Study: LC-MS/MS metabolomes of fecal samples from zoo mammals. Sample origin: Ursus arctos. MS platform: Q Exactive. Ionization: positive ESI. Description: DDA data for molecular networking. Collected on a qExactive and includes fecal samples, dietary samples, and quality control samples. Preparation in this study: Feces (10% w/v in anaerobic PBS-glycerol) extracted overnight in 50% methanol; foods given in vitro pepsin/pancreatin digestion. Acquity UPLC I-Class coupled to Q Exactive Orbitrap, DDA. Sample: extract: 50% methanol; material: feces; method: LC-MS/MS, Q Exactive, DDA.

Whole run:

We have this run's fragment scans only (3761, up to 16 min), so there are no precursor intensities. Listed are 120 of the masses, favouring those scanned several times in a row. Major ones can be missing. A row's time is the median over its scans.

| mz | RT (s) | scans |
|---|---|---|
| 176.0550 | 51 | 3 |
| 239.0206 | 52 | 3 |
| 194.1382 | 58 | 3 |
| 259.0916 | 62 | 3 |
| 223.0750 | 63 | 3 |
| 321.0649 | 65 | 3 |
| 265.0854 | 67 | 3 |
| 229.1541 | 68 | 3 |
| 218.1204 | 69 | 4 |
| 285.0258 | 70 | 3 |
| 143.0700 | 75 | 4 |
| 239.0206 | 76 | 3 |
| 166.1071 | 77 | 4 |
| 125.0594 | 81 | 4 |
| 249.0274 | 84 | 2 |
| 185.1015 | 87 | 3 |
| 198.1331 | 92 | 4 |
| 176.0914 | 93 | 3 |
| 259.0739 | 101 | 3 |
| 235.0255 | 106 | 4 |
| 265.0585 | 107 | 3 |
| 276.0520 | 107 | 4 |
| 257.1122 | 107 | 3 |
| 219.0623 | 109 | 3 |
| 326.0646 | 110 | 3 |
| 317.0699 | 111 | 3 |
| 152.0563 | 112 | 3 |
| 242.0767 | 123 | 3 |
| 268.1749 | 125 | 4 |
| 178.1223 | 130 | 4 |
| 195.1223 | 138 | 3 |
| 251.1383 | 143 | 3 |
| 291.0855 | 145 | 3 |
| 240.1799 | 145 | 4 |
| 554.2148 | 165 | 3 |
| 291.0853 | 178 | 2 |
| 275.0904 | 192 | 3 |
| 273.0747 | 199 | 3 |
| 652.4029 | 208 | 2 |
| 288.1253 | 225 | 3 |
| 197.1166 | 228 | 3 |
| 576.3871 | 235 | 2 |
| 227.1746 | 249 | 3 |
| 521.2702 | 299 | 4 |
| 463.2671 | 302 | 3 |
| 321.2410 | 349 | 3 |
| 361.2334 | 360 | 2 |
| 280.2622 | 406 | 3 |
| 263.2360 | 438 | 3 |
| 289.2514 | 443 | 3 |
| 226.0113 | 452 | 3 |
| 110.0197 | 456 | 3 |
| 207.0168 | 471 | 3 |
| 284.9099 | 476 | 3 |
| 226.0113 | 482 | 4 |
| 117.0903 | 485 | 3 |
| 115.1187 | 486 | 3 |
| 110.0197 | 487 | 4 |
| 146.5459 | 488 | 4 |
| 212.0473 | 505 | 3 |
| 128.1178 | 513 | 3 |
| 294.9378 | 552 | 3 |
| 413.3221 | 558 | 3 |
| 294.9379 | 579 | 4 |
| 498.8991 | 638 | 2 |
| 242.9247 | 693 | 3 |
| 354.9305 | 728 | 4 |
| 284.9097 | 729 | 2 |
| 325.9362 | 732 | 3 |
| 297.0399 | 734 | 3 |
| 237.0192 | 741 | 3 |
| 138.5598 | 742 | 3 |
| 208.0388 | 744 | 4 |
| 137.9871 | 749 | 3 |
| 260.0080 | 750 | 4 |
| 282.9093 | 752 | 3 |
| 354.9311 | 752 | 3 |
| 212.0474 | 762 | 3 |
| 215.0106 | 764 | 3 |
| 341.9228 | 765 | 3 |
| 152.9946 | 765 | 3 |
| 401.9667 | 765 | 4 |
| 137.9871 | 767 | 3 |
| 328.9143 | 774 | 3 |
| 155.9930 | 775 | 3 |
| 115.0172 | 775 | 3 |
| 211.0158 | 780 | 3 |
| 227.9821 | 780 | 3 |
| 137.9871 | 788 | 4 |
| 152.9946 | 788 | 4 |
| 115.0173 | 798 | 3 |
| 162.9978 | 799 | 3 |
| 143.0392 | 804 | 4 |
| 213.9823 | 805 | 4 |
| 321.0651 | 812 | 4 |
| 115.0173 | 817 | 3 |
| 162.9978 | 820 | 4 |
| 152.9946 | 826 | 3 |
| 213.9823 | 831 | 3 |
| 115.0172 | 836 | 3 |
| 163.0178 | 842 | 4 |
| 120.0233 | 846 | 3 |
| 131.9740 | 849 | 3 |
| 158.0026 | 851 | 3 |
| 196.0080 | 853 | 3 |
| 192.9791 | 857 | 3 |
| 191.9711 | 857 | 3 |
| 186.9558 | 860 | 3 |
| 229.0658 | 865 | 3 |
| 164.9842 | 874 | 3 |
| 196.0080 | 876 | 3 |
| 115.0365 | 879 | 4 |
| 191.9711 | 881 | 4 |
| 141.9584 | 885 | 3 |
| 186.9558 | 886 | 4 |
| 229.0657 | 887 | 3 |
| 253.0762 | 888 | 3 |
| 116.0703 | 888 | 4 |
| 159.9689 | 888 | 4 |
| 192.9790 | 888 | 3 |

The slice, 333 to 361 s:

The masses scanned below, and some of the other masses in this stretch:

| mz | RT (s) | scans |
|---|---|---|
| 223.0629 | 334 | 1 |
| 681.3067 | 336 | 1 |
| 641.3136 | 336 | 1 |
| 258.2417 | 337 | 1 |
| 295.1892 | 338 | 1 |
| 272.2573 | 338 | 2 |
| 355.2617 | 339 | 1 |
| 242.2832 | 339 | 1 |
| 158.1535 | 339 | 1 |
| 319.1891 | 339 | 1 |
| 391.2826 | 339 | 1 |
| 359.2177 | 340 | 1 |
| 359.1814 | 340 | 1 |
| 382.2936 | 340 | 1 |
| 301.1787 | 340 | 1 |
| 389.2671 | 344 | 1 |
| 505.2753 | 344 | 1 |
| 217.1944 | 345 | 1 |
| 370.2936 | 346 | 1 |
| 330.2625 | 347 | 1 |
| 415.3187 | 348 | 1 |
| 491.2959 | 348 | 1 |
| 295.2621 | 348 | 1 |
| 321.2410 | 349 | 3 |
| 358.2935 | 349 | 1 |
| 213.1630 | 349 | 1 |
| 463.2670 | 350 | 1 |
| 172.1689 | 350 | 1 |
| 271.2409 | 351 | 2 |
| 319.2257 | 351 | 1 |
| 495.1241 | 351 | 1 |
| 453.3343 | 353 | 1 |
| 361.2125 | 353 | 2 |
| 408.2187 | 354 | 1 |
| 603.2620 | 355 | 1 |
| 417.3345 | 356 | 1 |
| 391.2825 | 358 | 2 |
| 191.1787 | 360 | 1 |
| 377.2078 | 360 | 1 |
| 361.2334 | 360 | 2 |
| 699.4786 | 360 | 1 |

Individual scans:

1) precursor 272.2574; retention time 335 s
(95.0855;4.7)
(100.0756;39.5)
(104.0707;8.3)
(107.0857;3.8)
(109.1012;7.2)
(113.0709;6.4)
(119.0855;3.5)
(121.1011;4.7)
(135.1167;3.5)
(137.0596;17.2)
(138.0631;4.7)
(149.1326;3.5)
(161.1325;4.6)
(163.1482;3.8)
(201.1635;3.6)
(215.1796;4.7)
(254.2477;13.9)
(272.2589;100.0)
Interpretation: C16H34NO2+; most likely C16H33NO2 as [M+H]+. No structure assigned. Confidence 0.82.
Peaks:
  95.0855 C7H11+
  100.0756 C5H10NO+
  104.0707 C4H10NO2+
  107.0857 C8H11+
  109.1012 C8H13+
  119.0855 C9H11+
  121.1011 C9H13+
  135.1167 C10H15+
  149.1326 C11H17+
  254.2477 C16H32NO+
  272.2589 C16H34NO2+ (precursor)

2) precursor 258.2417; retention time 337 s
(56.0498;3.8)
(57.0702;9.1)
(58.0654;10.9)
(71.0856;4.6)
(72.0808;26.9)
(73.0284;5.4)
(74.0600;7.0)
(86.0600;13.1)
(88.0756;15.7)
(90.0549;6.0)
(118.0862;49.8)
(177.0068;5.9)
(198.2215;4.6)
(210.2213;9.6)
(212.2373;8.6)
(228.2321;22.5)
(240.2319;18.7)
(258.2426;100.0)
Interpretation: Ion formula C15H32NO2+; adduct and structure open. Confidence 0.98.
Peaks:
  56.0498 C3H6N+
  57.0702 C4H9+
  58.0654 C3H8N+
  71.0856 C5H11+
  72.0808 C4H10N+
  73.0284 C3H5O2+
  74.0600 C3H8NO+
  86.0600 C4H8NO+
  88.0756 C4H10NO+
  90.0549 C3H8NO2+
  118.0862 C5H12NO2+
  198.2215 C13H28N+
  210.2213 C14H28N+
  212.2373 C14H30N+
  228.2321 C14H30NO+
  240.2319 C15H30NO+
  258.2426 C15H32NO2+ (precursor)

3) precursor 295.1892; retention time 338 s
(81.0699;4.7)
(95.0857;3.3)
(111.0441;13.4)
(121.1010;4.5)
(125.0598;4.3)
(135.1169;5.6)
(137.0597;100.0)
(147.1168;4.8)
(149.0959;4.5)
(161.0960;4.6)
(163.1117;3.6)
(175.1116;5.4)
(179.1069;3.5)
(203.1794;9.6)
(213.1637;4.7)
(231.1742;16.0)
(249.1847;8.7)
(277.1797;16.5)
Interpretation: C17H27O4+; most likely C17H26O4 as [M+H]+. No structure assigned. Confidence 0.85.
Peaks:
  81.0699 C6H9+
  111.0441 C6H7O2+
  121.1010 C9H13+
  125.0598 C7H9O2+
  135.1169 C10H15+
  137.0597 C8H9O2+
  147.1168 C11H15+
  149.0959 C10H13O+
  161.0960 C11H13O+
  175.1116 C12H15O+
  203.1794 C15H23+
  213.1637 C16H21+
  231.1742 C16H23O+
  249.1847 C16H25O2+
  277.1797 C17H25O3+

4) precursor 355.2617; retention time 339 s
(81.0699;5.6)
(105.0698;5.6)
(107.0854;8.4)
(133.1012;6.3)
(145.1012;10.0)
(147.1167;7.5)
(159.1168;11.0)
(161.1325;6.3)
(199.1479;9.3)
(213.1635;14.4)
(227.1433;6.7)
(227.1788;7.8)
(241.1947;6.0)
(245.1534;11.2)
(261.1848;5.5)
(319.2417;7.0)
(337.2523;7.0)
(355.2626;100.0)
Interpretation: Ion formula C24H35O2+; adduct and structure open. Confidence 1.00. Class: Steroids and steroid derivatives.
Peaks:
  81.0699 C6H9+
  105.0698 C8H9+
  107.0854 C8H11+
  133.1012 C10H13+
  145.1012 C11H13+
  147.1167 C11H15+
  159.1168 C12H15+
  161.1325 C12H17+
  199.1479 C15H19+
  213.1635 C16H21+
  227.1433 C16H19O+
  227.1788 C17H23+
  241.1947 C18H25+
  245.1534 C16H21O2+
  261.1848 C17H25O2+
  319.2417 C24H31+
  337.2523 C24H33O+
  355.2626 C24H35O2+ (precursor)

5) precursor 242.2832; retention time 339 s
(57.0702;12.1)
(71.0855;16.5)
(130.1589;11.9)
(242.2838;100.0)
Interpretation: Ion formula C16H36N+; adduct and structure open. Confidence 1.00. Class: Organonitrogen compounds.
Peaks:
  57.0702 C4H9+
  71.0855 C5H11+
  130.1589 C8H20N+
  242.2838 C16H36N+ (precursor)

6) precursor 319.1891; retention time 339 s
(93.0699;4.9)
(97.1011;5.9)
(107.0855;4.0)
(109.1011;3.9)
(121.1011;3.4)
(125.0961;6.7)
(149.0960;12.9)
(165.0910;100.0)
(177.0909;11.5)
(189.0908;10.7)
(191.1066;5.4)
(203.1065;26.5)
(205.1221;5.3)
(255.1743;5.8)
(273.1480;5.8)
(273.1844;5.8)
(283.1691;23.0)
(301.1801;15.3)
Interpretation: Ion formula C19H27O4+; adduct and structure open. Confidence 1.00.
Peaks:
  93.0699 C7H9+
  97.1011 C7H13+
  107.0855 C8H11+
  125.0961 C8H13O+
  149.0960 C10H13O+
  165.0910 C10H13O2+
  177.0909 C11H13O2+
  189.0908 C12H13O2+
  191.1066 C12H15O2+
  203.1065 C13H15O2+
  205.1221 C13H17O2+
  255.1743 C18H23O+
  273.1480 C17H21O3+
  273.1844 C18H25O2+
  283.1691 C19H23O2+
  301.1801 C19H25O3+

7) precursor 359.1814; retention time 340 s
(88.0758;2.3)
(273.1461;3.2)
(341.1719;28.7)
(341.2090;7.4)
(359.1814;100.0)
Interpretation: Ion formula probably C19H28NaO5+. Another ion of the same compound would help confirm this. Confidence 0.82.
Peaks:
  273.1461 C15H22NaO3+
  341.1719 C19H26NaO4+
  359.1814 C19H28NaO5+ (precursor)

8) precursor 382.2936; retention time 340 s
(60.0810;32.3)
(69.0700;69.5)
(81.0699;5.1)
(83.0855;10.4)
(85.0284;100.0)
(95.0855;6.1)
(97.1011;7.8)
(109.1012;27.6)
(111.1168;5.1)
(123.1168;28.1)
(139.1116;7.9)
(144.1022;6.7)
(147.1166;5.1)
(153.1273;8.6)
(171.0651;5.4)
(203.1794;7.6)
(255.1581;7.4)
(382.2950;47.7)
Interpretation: [M+H]+ of CAR 15:2, C22H39NO4 (rule-based lipid annotation).
Peaks:
  60.0810 C3H10N+
  69.0700 C5H9+
  81.0699 C6H9+
  83.0855 C6H11+
  85.0284 C4H5O2+
  95.0855 C7H11+
  97.1011 C7H13+
  109.1012 C8H13+
  111.1168 C8H15+
  123.1168 C9H15+
  139.1116 C9H15O+
  144.1022 C7H14NO2+
  147.1166 C11H15+
  153.1273 C10H17O+
  171.0651 C8H11O4+
  203.1794 C15H23+
  255.1581 C14H23O4+
  382.2950 C22H40NO4+ (precursor)

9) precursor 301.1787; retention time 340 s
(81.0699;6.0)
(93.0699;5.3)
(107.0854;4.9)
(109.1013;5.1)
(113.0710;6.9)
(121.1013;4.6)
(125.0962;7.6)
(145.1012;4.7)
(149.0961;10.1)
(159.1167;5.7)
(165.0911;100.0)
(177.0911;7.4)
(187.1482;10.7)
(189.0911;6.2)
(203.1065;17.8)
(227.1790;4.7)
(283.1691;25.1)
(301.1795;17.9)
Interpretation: Ion formula C19H25O3+; adduct and structure open. Confidence 0.96.
Peaks:
  81.0699 C6H9+
  93.0699 C7H9+
  107.0854 C8H11+
  109.1013 C8H13+
  121.1013 C9H13+
  125.0962 C8H13O+
  145.1012 C11H13+
  149.0961 C10H13O+
  159.1167 C12H15+
  165.0911 C10H13O2+
  177.0911 C11H13O2+
  187.1482 C14H19+
  189.0911 C12H13O2+
  203.1065 C13H15O2+
  227.1790 C17H23+
  283.1691 C19H23O2+
  301.1795 C19H25O3+ (precursor)

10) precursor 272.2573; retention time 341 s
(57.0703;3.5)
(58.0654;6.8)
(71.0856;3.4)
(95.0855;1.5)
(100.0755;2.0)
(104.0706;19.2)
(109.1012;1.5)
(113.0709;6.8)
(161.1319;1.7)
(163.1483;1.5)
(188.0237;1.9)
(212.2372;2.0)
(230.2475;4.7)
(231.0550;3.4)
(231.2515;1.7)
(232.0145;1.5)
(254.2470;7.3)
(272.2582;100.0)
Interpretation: Ion formula C16H34NO2+; adduct and structure open. Confidence 1.00.
Peaks:
  57.0703 C4H9+
  58.0654 C3H8N+
  71.0856 C5H11+
  95.0855 C7H11+
  100.0755 C5H10NO+
  104.0706 C4H10NO2+
  109.1012 C8H13+
  212.2372 C14H30N+
  230.2475 C14H32NO+
  254.2470 C16H32NO+
  272.2582 C16H34NO2+ (precursor)
Possible structures for C16H33NO2 [M+H]+ (probability):
  2-(Dodecyldimethylammonio)acetate, CCCCCCCCCCCC[N+](C)(C)CC(=O)[O-], p=0.30
  N-dodecyl-N-(2-hydroxyethyl)acetamide, CCCCCCCCCCCCN(CCO)C(C)=O, p=0.07
  something else, p=0.63

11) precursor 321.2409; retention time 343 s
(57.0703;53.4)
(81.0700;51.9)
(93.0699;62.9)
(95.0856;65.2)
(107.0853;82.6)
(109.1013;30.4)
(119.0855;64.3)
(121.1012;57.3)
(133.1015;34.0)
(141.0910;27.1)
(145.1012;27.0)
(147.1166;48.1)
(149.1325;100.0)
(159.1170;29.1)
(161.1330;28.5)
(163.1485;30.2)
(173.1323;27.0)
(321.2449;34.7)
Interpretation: Ion formula C20H33O3+; adduct and structure open. Confidence 1.00.
Peaks:
  57.0703 C4H9+
  81.0700 C6H9+
  93.0699 C7H9+
  95.0856 C7H11+
  107.0853 C8H11+
  109.1013 C8H13+
  119.0855 C9H11+
  121.1012 C9H13+
  133.1015 C10H13+
  141.0910 C8H13O2+
  145.1012 C11H13+
  147.1166 C11H15+
  149.1325 C11H17+
  159.1170 C12H15+
  161.1330 C12H17+
  163.1485 C12H19+
  173.1323 C13H17+
  321.2449 C20H33O3+ (precursor)

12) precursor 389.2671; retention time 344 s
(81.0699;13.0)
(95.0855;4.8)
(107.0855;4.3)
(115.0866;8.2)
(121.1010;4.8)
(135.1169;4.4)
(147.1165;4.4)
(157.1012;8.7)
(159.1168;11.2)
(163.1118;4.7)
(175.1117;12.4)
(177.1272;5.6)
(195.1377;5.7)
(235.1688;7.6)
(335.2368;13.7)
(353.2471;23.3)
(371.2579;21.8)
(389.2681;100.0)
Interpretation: Ion formula C24H37O4+; adduct and structure open. Confidence 1.00. Class: Steroids and steroid derivatives.
Peaks:
  81.0699 C6H9+
  95.0855 C7H11+
  107.0855 C8H11+
  121.1010 C9H13+
  135.1169 C10H15+
  147.1165 C11H15+
  157.1012 C12H13+
  159.1168 C12H15+
  163.1118 C11H15O+
  175.1117 C12H15O+
  177.1272 C12H17O+
  195.1377 C12H19O2+
  235.1688 C15H23O2+
  335.2368 C24H31O+
  353.2471 C24H33O2+
  371.2579 C24H35O3+
  389.2681 C24H37O4+ (precursor)

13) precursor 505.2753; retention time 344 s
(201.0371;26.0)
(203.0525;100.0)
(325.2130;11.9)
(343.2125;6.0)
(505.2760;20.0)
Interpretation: C26H42NaO8+; most likely C26H42O8 as [M+Na]+. No structure assigned. Confidence 0.99.
Peaks:
  201.0371 C6H10NaO6+
  203.0525 C6H12NaO6+
  325.2130 C20H30NaO2+
  343.2125 C18H31O6+
  505.2760 C26H42NaO8+ (precursor)

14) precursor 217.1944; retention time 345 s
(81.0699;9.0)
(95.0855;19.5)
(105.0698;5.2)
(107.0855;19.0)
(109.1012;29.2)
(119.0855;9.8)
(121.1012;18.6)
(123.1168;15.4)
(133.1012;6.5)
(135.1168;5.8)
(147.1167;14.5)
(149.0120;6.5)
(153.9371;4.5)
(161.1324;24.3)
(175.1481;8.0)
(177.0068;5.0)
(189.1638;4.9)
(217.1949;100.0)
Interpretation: Ion formula C16H25+; adduct and structure open. Confidence 1.00.
Peaks:
  81.0699 C6H9+
  95.0855 C7H11+
  105.0698 C8H9+
  107.0855 C8H11+
  109.1012 C8H13+
  119.0855 C9H11+
  121.1012 C9H13+
  123.1168 C9H15+
  133.1012 C10H13+
  135.1168 C10H15+
  147.1167 C11H15+
  161.1324 C12H17+
  175.1481 C13H19+
  189.1638 C14H21+
  217.1949 C16H25+ (precursor)

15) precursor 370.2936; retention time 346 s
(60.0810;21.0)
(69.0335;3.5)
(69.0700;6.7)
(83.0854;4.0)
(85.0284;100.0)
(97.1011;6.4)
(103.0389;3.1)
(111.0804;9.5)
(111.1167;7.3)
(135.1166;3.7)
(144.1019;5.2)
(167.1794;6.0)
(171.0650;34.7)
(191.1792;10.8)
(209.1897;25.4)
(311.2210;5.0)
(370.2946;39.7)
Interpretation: Fragments are those of a acylcarnitine. Mass fits CAR 14:1, C21H39NO4, as [M+H]+.
Peaks:
  60.0810 C3H10N+
  69.0700 C5H9+
  83.0854 C6H11+
  85.0284 C4H5O2+
  97.1011 C7H13+
  111.0804 C7H11O+
  111.1167 C8H15+
  144.1019 C7H14NO2+
  167.1794 C12H23+
  171.0650 C8H11O4+
  191.1792 C14H23+
  209.1897 C14H25O+
  311.2210 C18H31O4+
  370.2946 C21H40NO4+ (precursor)

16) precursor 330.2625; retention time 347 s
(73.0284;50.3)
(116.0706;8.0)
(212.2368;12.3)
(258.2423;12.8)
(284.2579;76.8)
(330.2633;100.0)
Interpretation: Ion formula C18H36NO4+; adduct and structure open. Confidence 0.96. Class: Carboxylic acids and derivatives.
Peaks:
  73.0284 C3H5O2+
  116.0706 C5H10NO2+
  212.2368 C14H30N+
  258.2423 C15H32NO2+
  284.2579 C17H34NO2+
  330.2633 C18H36NO4+ (precursor)

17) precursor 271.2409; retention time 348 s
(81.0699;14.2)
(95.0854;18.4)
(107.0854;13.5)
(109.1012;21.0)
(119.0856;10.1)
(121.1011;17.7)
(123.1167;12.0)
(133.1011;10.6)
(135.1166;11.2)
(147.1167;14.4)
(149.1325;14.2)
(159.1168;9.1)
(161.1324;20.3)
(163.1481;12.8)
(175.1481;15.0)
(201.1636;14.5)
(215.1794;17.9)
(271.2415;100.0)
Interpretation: Ion formula C20H31+; adduct and structure open. Confidence 1.00.
Peaks:
  81.0699 C6H9+
  95.0854 C7H11+
  107.0854 C8H11+
  109.1012 C8H13+
  119.0856 C9H11+
  121.1011 C9H13+
  123.1167 C9H15+
  133.1011 C10H13+
  135.1166 C10H15+
  147.1167 C11H15+
  149.1325 C11H17+
  159.1168 C12H15+
  161.1324 C12H17+
  163.1481 C12H19+
  175.1481 C13H19+
  201.1636 C15H21+
  215.1794 C16H23+
  271.2415 C20H31+ (precursor)

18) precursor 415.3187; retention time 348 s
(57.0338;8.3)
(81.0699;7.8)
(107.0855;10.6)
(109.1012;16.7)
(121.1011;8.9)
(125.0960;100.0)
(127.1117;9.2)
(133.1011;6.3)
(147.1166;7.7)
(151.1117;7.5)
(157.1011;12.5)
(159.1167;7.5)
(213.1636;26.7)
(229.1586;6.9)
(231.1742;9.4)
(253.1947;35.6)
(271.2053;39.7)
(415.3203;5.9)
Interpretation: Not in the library, but it fragments like Solasodine (CC1CCC2(NC1)OC1CC3C4CC=C5CC(O)CCC5(C)C4CCC3(C)C1C2C) offset by +0.9840 = +O -HN. (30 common, 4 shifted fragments) Formula C27H42O3, [M+H]+. The link is tentative.
Peaks:
  81.0699 C6H9+
  107.0855 C8H11+
  109.1012 C8H13+
  121.1011 C9H13+
  125.0960 C8H13O+
  127.1117 C8H15O+
  133.1011 C10H13+
  147.1166 C11H15+
  151.1117 C10H15O+
  157.1011 C12H13+
  159.1167 C12H15+
  213.1636 C16H21+
  253.1947 C19H25+
  271.2053 C19H27O+
  415.3203 C27H43O3+ (precursor)

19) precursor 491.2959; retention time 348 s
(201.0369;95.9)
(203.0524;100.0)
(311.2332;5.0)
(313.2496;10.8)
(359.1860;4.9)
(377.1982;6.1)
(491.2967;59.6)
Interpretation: C26H44NaO7+; most likely C26H44O7 as [M+Na]+. No structure assigned. Confidence 0.98.
Peaks:
  201.0369 C6H10NaO6+
  203.0524 C6H12NaO6+
  313.2496 C20H34NaO+
  491.2967 C26H44NaO7+ (precursor)

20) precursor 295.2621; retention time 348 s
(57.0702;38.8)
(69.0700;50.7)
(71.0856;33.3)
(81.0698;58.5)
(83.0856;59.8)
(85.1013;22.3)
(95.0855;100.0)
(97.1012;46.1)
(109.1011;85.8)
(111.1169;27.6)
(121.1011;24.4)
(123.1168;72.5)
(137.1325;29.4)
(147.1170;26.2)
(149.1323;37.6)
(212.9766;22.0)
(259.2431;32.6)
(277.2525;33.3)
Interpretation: Ion formula C19H35O2+; adduct and structure open. Confidence 0.99.
Peaks:
  57.0702 C4H9+
  69.0700 C5H9+
  71.0856 C5H11+
  81.0698 C6H9+
  83.0856 C6H11+
  85.1013 C6H13+
  95.0855 C7H11+
  97.1012 C7H13+
  109.1011 C8H13+
  111.1169 C8H15+
  121.1011 C9H13+
  123.1168 C9H15+
  137.1325 C10H17+
  147.1170 C11H15+
  149.1323 C11H17+
  277.2525 C19H33O+

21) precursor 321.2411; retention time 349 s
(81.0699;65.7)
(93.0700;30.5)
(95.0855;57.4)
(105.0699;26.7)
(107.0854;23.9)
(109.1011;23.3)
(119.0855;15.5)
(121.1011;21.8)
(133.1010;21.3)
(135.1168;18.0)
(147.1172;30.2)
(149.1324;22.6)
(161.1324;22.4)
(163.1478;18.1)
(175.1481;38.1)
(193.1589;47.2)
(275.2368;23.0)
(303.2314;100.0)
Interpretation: Ion formula C20H33O3+; adduct and structure open. Confidence 1.00.
Peaks:
  81.0699 C6H9+
  93.0700 C7H9+
  95.0855 C7H11+
  105.0699 C8H9+
  107.0854 C8H11+
  109.1011 C8H13+
  119.0855 C9H11+
  121.1011 C9H13+
  133.1010 C10H13+
  135.1168 C10H15+
  147.1172 C11H15+
  149.1324 C11H17+
  161.1324 C12H17+
  163.1478 C12H19+
  175.1481 C13H19+
  193.1589 C13H21O+
  275.2368 C19H31O+
  303.2314 C20H31O2+

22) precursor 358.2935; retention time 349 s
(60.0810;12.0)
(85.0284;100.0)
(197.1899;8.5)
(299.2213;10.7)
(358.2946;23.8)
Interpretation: Lipid: CAR 13:0 (C20H39NO4, [M+H]+).
Peaks:
  60.0810 C3H10N+
  85.0284 C4H5O2+
  197.1899 C13H25O+
  299.2213 C17H31O4+
  358.2946 C20H40NO4+ (precursor)

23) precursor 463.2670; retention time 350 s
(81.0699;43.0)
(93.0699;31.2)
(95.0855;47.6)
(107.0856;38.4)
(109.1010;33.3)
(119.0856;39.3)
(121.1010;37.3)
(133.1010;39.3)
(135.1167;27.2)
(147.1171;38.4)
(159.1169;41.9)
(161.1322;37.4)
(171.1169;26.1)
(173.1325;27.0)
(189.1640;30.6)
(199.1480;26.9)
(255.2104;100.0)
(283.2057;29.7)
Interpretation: Ion formula probably C26H39O7+. Confidence 0.50.
Peaks:
  81.0699 C6H9+
  93.0699 C7H9+
  95.0855 C7H11+
  107.0856 C8H11+
  109.1010 C8H13+
  119.0856 C9H11+
  121.1010 C9H13+
  133.1010 C10H13+
  135.1167 C10H15+
  147.1171 C11H15+
  159.1169 C12H15+
  161.1322 C12H17+
  171.1169 C13H15+
  173.1325 C13H17+
  189.1640 C14H21+
  199.1480 C15H19+
  255.2104 C19H27+
  283.2057 C20H27O+

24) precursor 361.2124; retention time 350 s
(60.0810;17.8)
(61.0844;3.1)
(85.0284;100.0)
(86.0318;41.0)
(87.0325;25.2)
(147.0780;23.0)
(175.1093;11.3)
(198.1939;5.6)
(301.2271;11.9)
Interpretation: Fragments with one fitting formula: 85.0284 C4H5O2+, 60.0810 C3H10N+. Commonly read as 85.0284 (the acylcarnitine marker), though other structures fit.

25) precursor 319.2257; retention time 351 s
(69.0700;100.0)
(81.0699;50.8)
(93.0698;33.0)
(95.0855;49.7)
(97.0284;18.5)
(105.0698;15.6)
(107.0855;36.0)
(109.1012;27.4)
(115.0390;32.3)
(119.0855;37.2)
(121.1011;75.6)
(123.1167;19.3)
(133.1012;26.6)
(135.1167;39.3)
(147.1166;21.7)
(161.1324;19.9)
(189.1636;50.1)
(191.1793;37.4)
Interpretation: Ion formula C20H31O3+; adduct and structure open. Confidence 1.00.
Peaks:
  69.0700 C5H9+
  81.0699 C6H9+
  93.0698 C7H9+
  95.0855 C7H11+
  97.0284 C5H5O2+
  105.0698 C8H9+
  107.0855 C8H11+
  109.1012 C8H13+
  115.0390 C5H7O3+
  119.0855 C9H11+
  121.1011 C9H13+
  123.1167 C9H15+
  133.1012 C10H13+
  135.1167 C10H15+
  147.1166 C11H15+
  161.1324 C12H17+
  189.1636 C14H21+
  191.1793 C14H23+

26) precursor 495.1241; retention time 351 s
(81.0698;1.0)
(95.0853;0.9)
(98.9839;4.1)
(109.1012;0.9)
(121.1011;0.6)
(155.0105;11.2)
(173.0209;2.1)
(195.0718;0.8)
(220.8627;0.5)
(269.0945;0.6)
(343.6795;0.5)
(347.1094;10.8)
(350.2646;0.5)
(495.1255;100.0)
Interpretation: Ranked ion formulas (unconfirmed): C24H24NaO10+, score 0.72; C21H28KO11+, score 0.20. The first would be C24H24O10 as [M+Na]+. Under C24H24NaO10+: assigned product ions: 347.1094 C16H20NaO7+, 269.0945 C18H14NaO+, 173.0209 C8H6NaO3+, 121.1011 C9H13+, 109.1012 C8H13+, 95.0853 C7H11+, 81.0698 C6H9+.

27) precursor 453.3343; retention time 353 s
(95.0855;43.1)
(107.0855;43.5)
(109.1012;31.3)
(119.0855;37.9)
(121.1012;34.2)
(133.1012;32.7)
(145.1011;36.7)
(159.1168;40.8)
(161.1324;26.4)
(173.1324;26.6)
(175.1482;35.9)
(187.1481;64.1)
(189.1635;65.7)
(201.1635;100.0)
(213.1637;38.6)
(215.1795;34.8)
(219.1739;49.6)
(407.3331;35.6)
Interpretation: Ion formula C30H45O3+; adduct and structure open. Confidence 1.00.
Peaks:
  95.0855 C7H11+
  107.0855 C8H11+
  109.1012 C8H13+
  119.0855 C9H11+
  121.1012 C9H13+
  133.1012 C10H13+
  145.1011 C11H13+
  159.1168 C12H15+
  161.1324 C12H17+
  173.1324 C13H17+
  175.1482 C13H19+
  187.1481 C14H19+
  189.1635 C14H21+
  201.1635 C15H21+
  213.1637 C16H21+
  215.1795 C16H23+
  219.1739 C15H23O+

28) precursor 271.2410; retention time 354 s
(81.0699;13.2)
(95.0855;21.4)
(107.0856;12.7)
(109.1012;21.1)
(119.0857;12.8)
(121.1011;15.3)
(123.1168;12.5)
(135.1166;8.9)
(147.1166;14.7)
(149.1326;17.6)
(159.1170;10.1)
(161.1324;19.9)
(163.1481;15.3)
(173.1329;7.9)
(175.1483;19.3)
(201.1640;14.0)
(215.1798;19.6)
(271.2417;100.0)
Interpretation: Ion formula C20H31+; adduct and structure open. Confidence 1.00.
Peaks:
  81.0699 C6H9+
  95.0855 C7H11+
  107.0856 C8H11+
  109.1012 C8H13+
  119.0857 C9H11+
  121.1011 C9H13+
  123.1168 C9H15+
  135.1166 C10H15+
  147.1166 C11H15+
  149.1326 C11H17+
  159.1170 C12H15+
  161.1324 C12H17+
  163.1481 C12H19+
  173.1329 C13H17+
  175.1483 C13H19+
  201.1640 C15H21+
  215.1798 C16H23+
  271.2417 C20H31+ (precursor)

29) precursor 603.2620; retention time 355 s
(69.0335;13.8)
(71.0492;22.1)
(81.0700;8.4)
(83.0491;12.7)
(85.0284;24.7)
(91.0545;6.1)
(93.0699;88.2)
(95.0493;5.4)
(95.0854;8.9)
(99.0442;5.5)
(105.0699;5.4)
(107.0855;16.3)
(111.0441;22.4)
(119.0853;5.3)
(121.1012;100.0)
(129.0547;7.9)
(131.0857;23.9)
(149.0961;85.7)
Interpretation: Ion formula C28H43O14+; adduct and structure open. Confidence 0.95.
Peaks:
  69.0335 C4H5O+
  71.0492 C4H7O+
  81.0700 C6H9+
  83.0491 C5H7O+
  85.0284 C4H5O2+
  91.0545 C7H7+
  93.0699 C7H9+
  95.0493 C6H7O+
  95.0854 C7H11+
  99.0442 C5H7O2+
  105.0699 C8H9+
  107.0855 C8H11+
  111.0441 C6H7O2+
  119.0853 C9H11+
  121.1012 C9H13+
  129.0547 C6H9O3+
  131.0857 C10H11+
  149.0961 C10H13O+

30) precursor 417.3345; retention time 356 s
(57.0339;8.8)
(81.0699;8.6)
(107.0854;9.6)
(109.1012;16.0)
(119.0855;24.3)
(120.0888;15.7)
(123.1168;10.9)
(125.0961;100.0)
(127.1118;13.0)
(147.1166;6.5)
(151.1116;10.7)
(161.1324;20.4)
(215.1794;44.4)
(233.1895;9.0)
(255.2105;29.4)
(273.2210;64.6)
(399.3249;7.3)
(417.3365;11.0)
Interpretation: Ion formula C27H45O3+; adduct and structure open. Confidence 1.00.
Peaks:
  57.0339 C3H5O+
  81.0699 C6H9+
  107.0854 C8H11+
  109.1012 C8H13+
  119.0855 C9H11+
  123.1168 C9H15+
  125.0961 C8H13O+
  127.1118 C8H15O+
  147.1166 C11H15+
  151.1116 C10H15O+
  161.1324 C12H17+
  215.1794 C16H23+
  233.1895 C16H25O+
  255.2105 C19H27+
  273.2210 C19H29O+
  399.3249 C27H43O2+
  417.3365 C27H45O3+ (precursor)

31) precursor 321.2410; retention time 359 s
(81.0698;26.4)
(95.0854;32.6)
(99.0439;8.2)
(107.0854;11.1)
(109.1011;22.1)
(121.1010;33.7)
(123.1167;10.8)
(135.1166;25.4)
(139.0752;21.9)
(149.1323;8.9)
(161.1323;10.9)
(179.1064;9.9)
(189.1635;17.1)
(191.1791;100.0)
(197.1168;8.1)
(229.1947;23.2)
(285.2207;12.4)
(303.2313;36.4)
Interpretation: C20H33O3+; most likely C20H32O3 as [M+H]+. No structure assigned. Confidence 0.83.
Peaks:
  81.0698 C6H9+
  95.0854 C7H11+
  99.0439 C5H7O2+
  107.0854 C8H11+
  109.1011 C8H13+
  121.1010 C9H13+
  123.1167 C9H15+
  135.1166 C10H15+
  139.0752 C8H11O2+
  149.1323 C11H17+
  161.1323 C12H17+
  179.1064 C11H15O2+
  189.1635 C14H21+
  191.1791 C14H23+
  197.1168 C11H17O3+
  229.1947 C17H25+
  285.2207 C20H29O+
  303.2313 C20H31O2+

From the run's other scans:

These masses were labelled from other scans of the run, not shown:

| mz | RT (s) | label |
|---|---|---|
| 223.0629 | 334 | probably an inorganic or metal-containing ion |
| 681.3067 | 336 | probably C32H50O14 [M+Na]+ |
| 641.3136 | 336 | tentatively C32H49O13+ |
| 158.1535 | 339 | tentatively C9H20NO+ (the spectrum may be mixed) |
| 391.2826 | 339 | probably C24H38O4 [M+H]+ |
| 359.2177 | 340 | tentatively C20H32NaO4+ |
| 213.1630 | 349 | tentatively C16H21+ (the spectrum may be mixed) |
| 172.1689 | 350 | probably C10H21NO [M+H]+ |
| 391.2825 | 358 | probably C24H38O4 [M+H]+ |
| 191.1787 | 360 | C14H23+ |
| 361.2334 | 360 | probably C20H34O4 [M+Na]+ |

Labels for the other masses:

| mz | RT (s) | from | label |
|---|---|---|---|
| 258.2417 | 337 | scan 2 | C15H32NO2+ |
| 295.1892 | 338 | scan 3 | probably C17H26O4 [M+H]+ |
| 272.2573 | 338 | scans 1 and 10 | probably C16H33NO2 [M+H]+ |
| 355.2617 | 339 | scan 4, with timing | probably [M+H-2H2O]+ of the molecule that gives 391.2826 (C24H38O4) |
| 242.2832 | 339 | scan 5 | C16H36N+ |
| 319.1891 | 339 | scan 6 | C19H27O4+ |
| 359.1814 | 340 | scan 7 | tentatively C19H28NaO5+ |
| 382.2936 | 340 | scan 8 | CAR 15:2, C22H39NO4 [M+H]+ |
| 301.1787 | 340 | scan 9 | C19H25O3+ |
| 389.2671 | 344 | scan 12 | C24H37O4+ |
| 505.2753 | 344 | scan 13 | probably C26H42O8 [M+Na]+ |
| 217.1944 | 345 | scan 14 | C16H25+ |
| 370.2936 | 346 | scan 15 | CAR 14:1, C21H39NO4 [M+H]+ |
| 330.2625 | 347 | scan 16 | C18H36NO4+ |
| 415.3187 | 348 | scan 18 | probably C27H42O3 [M+H]+ |
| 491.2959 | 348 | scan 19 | probably C26H44O7 [M+Na]+ |
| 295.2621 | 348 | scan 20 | C19H35O2+ |
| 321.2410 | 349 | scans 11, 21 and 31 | probably C20H32O3 [M+H]+ |
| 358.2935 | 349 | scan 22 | CAR 13:0, C20H39NO4 [M+H]+ |
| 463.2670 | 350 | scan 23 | tentatively C26H39O7+ |
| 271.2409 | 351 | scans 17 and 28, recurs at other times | C20H31+ (perhaps background, or a peak's tail) |
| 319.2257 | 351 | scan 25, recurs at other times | C20H31O3+ (perhaps background, or a peak's tail) |
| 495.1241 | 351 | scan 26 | not assigned |
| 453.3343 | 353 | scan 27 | C30H45O3+ |
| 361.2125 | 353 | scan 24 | not assigned |
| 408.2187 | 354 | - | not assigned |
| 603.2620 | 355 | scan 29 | C28H43O14+ |
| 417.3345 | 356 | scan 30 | C27H45O3+ |
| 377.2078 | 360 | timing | probably [M+K]+ of the molecule that gives 361.2334 (C20H34O4) |
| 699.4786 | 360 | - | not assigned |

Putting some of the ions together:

- At 339 s, 2 masses probably come from one molecule, C24H38O4: 391.2826 [M+H]+ and 355.2617 [M+H-2H2O]+.
- At 360 s, 2 masses probably come from one molecule, C20H34O4: 361.2334 [M+Na]+ and 377.2078 [M+K]+.